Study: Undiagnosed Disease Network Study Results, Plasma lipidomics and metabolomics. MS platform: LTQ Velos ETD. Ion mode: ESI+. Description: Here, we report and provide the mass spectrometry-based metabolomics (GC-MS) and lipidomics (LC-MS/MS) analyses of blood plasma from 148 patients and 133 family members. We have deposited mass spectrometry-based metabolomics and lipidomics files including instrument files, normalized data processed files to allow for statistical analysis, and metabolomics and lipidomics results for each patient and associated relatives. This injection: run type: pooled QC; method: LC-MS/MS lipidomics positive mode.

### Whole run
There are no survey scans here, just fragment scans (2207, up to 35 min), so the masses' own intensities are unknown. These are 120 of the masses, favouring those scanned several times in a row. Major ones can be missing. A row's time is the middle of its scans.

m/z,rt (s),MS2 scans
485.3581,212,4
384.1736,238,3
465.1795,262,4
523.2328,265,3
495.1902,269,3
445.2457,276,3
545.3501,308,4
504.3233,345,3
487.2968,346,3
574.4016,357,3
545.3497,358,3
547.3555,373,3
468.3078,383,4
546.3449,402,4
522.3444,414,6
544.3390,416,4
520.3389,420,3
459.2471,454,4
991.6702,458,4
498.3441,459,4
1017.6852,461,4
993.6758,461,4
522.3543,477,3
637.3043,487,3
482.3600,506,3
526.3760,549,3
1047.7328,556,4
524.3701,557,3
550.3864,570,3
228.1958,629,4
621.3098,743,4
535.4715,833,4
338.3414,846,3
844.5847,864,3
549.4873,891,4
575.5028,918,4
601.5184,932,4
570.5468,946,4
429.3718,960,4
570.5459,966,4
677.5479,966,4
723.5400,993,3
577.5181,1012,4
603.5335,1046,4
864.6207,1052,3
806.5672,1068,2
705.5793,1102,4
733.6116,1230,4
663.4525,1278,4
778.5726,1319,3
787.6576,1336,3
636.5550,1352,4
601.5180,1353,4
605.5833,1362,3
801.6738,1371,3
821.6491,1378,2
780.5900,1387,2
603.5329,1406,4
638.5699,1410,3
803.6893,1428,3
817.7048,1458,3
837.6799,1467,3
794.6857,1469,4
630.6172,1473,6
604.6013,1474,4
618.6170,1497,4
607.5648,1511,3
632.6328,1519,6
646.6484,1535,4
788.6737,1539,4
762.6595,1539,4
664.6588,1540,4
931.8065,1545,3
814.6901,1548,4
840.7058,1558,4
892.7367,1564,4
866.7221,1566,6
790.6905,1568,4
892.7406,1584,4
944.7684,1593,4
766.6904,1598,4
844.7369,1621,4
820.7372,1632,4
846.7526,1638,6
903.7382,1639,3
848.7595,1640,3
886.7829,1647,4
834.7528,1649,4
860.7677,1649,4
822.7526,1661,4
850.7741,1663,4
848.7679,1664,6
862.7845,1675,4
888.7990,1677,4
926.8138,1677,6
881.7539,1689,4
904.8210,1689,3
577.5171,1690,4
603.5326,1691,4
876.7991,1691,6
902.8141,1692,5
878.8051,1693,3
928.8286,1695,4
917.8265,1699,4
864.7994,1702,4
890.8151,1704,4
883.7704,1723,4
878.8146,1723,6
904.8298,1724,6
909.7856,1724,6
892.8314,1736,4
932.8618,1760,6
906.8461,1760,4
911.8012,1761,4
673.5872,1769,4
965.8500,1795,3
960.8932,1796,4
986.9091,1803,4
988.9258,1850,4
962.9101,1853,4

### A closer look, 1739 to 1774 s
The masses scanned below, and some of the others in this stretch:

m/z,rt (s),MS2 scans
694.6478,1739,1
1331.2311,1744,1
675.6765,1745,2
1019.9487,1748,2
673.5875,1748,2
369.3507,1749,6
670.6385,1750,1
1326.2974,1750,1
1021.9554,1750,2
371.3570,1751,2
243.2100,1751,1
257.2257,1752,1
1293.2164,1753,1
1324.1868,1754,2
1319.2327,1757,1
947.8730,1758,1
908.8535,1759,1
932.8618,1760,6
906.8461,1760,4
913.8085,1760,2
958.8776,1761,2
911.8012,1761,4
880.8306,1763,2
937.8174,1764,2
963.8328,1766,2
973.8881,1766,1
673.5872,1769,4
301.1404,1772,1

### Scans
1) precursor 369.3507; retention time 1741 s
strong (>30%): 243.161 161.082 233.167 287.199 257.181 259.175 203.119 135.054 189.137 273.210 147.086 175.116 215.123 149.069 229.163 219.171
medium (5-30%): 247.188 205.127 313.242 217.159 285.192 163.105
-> The ion is C27H45+. This scan alone may not settle the call. Some main peaks are unassigned, so the spectrum may be mixed.

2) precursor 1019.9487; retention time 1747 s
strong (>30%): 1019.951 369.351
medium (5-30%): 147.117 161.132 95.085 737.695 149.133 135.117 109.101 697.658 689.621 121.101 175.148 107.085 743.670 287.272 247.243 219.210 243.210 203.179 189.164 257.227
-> Ion C72H123O2+, likely [M+H]+ of C72H122O2; structure open. This scan alone may not settle the call.
Peaks: 95.085 C7H11+ | 107.085 C8H11+ | 109.101 C8H13+ | 121.101 C9H13+ | 135.117 C10H15+ | 147.117 C11H15+ | 149.133 C11H17+ | 161.132 C12H17+ | 175.148 C13H19+ | 189.164 C14H21+ | 203.179 C15H23+ | 219.210 C16H27+ | 243.210 C18H27+ | 247.243 C18H31+ | 257.227 C19H29+ | 287.272 C21H35+ | 369.351 C27H45+ | 689.621 C48H81O2+ | 737.695 C54H89+ | 743.670 C52H87O2+ | 1019.951 C72H123O2+ (precursor)
Chance of each structure for C72H122O2 [M+H]+: CC(C)CCCC(C)C1CCC2C3CC=C4CC(CCCCCCCCC=CCCCCCCCC(=O)OC5CCC6(C)C(=CCC7C6CCC6(C)C(C(C)CCCC(C)C)CCC76)C5)CCC4(C)C3CCC12C: 25% | other: 75%

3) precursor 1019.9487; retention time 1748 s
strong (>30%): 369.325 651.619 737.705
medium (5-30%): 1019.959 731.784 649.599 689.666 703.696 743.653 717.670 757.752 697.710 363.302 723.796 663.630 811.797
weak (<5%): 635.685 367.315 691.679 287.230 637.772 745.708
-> Best ion formula, uncertain: C72H123O2+. This scan alone may not settle the call. Some main peaks are unassigned, so the spectrum may be mixed.

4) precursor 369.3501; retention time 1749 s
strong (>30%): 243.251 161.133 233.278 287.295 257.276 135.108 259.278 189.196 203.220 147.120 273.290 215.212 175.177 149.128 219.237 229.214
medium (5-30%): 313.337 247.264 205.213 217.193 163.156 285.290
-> Best ion formula, uncertain: C27H45+. This scan alone may not settle the call. Some main peaks are unassigned, so the spectrum may be mixed.

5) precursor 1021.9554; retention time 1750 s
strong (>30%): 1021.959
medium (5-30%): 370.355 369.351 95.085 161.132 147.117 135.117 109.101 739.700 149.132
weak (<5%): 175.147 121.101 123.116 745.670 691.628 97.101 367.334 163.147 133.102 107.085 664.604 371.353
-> Best ion formula, uncertain: C72H123O2+. What was isolated is the M+2 isotope of that ion.

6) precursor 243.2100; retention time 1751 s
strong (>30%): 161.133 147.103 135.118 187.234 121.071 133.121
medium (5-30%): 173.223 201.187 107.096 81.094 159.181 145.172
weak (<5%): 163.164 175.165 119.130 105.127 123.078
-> The ion is C18H27+. This scan alone may not settle the call. Some main peaks are unassigned, so the spectrum may be mixed.

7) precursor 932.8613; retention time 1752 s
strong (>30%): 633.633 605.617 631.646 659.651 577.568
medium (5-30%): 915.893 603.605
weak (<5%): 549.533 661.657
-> The ion is C59H114NO6+. This scan alone may not settle the call.

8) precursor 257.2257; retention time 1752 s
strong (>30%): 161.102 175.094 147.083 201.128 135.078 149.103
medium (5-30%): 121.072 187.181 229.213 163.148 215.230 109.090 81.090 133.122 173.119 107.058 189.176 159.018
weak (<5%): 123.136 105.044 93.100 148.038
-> The ion is C19H29+. This scan alone may not settle the call. Some main peaks are unassigned, so the spectrum may be mixed.

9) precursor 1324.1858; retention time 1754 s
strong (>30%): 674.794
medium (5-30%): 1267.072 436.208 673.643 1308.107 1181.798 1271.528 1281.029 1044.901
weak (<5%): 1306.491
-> The ion is C90H156NaO4+. This ion alone may not settle the call. Some main peaks are unassigned, so the spectrum may be mixed.

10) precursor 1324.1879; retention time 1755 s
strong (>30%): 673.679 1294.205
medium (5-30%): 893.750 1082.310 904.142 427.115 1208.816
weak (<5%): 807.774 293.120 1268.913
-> The ion is C90H156NaO4+. This ion alone may not settle the call. Some main peaks are unassigned, so the spectrum may be mixed.

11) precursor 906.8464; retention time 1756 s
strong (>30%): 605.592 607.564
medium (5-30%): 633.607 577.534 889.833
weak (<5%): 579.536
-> The ion is C57H112NO6+. This scan alone may not settle the call.

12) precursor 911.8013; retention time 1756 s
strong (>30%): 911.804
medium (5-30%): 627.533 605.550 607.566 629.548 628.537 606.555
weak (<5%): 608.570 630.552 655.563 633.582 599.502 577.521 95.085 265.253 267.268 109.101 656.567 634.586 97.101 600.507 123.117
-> Ion C57H108NaO6+, likely [M+Na]+ of C57H108O6; structure open.
Peaks: 95.085 C7H11+ | 97.101 C7H13+ | 109.101 C8H13+ | 265.253 C18H33O+ | 267.268 C18H35O+ | 599.502 C37H68NaO4+ | 605.550 C39H73O4+ | 607.566 C39H75O4+ | 627.533 C39H72NaO4+ | 633.582 C41H77O4+ | 655.563 C41H76NaO4+ | 911.804 C57H108NaO6+ (precursor)

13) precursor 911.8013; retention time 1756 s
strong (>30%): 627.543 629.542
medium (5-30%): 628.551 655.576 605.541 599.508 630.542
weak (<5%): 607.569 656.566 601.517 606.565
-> The ion is C57H108NaO6+. This scan alone may not settle the call.

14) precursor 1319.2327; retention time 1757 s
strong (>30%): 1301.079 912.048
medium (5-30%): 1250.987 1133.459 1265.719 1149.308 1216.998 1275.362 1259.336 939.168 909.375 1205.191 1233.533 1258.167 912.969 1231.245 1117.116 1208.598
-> Best ion formula, uncertain: C90H160NO4+. This ion alone may not settle the call.

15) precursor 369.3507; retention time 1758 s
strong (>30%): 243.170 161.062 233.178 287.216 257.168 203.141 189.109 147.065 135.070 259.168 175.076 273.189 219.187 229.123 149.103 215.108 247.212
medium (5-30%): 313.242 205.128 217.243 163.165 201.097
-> The ion is C27H45+. This scan alone may not settle the call. Some main peaks are unassigned, so the spectrum may be mixed.

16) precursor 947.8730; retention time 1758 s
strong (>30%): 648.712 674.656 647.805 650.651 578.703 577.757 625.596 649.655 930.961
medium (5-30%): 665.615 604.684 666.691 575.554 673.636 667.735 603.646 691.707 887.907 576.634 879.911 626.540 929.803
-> Best ion formula, uncertain: C59H115N2O6+. This scan alone may not settle the call.

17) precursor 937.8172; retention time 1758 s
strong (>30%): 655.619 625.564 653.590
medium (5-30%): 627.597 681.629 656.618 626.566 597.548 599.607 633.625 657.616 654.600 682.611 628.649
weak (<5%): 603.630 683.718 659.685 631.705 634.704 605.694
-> Best ion formula, uncertain: C59H110NaO6+. This scan alone may not settle the call.

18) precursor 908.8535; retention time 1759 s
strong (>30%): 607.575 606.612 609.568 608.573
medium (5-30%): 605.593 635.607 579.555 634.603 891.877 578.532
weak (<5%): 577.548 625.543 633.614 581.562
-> Best ion formula, uncertain: C57H112NO6+. What was isolated is the M+2 isotope of that ion.

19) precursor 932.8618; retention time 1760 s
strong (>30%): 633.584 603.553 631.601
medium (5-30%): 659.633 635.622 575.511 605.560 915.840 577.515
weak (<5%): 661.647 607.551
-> The ion is C59H114NO6+. This scan alone may not settle the call.

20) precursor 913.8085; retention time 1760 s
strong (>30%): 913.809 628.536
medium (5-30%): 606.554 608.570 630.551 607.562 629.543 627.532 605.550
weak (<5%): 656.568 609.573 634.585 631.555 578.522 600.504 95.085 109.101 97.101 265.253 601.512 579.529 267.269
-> Small ions: 109.101 C8H13+, 97.101 C7H13+, 95.085 C7H11+.

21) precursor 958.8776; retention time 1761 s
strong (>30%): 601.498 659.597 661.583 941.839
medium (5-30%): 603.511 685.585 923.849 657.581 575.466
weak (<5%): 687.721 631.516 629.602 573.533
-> The ion is C61H116NO6+.

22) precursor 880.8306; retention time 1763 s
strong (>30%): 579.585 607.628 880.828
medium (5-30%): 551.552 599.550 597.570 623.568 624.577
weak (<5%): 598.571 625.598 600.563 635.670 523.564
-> The ion is C55H110NO6+.

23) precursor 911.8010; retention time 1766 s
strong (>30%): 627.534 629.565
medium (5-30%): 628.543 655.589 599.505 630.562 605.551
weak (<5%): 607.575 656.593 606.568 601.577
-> Ion C57H108NaO6+, likely [M+Na]+ of C57H108O6; structure open. Class: Glycerolipids. This scan alone may not settle the call.
Peaks: 605.551 C39H73O4+ | 627.534 C39H72NaO4+ | 655.589 C40H79O6+

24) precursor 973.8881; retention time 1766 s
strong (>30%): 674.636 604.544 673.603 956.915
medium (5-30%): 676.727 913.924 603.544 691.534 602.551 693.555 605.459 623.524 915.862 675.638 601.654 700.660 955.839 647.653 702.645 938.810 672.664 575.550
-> Best ion formula, uncertain: C61H117N2O6+. This ion alone may not settle the call.

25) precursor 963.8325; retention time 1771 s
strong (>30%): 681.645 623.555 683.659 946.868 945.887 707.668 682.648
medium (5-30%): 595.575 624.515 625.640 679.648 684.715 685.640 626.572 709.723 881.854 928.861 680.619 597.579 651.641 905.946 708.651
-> The ion is C61H112NaO6+. This scan alone may not settle the call.

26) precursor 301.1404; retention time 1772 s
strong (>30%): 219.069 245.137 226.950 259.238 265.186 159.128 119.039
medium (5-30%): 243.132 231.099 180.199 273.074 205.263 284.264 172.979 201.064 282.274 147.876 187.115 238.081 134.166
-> Best ion formula, uncertain: C16H22NaO4+. This scan alone may not settle the call.

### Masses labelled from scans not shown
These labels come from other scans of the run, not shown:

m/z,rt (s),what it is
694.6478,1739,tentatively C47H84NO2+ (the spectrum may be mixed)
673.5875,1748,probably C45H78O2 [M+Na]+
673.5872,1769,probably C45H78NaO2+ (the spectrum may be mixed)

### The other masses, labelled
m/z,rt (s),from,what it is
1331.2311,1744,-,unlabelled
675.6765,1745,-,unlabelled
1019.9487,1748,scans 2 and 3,probably C72H122O2 [M+H]+
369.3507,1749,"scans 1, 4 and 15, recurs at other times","probably C27H45+ (the spectrum may be mixed) (perhaps background, or a peak's tail)"
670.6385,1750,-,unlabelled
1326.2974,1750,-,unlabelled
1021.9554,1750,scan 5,perhaps an isotope peak of C72H123O2+
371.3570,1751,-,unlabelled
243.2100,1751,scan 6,probably C18H27+ (the spectrum may be mixed)
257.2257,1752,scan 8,probably C19H29+ (the spectrum may be mixed)
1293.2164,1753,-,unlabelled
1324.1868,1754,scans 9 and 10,probably C90H156NaO4+ (the spectrum may be mixed)
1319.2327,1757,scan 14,tentatively C90H160NO4+
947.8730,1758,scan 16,tentatively C59H115N2O6+
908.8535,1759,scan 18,perhaps an isotope peak of C57H112NO6+
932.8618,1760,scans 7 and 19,probably C59H114NO6+
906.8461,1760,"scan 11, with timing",probably [M+NH4]+ of the molecule that gives 911.8012 (C57H108O6)
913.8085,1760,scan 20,unlabelled
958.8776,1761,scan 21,probably C61H116NO6+
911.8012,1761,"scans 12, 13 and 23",probably C57H108O6 [M+Na]+
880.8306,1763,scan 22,probably C55H110NO6+
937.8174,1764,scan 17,tentatively C59H110NaO6+
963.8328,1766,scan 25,probably C61H112NaO6+
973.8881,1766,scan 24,tentatively C61H117N2O6+
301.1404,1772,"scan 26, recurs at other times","tentatively C16H22NaO4+ (perhaps background, or a peak's tail)"

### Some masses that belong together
- At 1761 s, 2 masses probably come from one molecule, C57H108O6: 911.8012 [M+Na]+ and 906.8461 [M+NH4]+.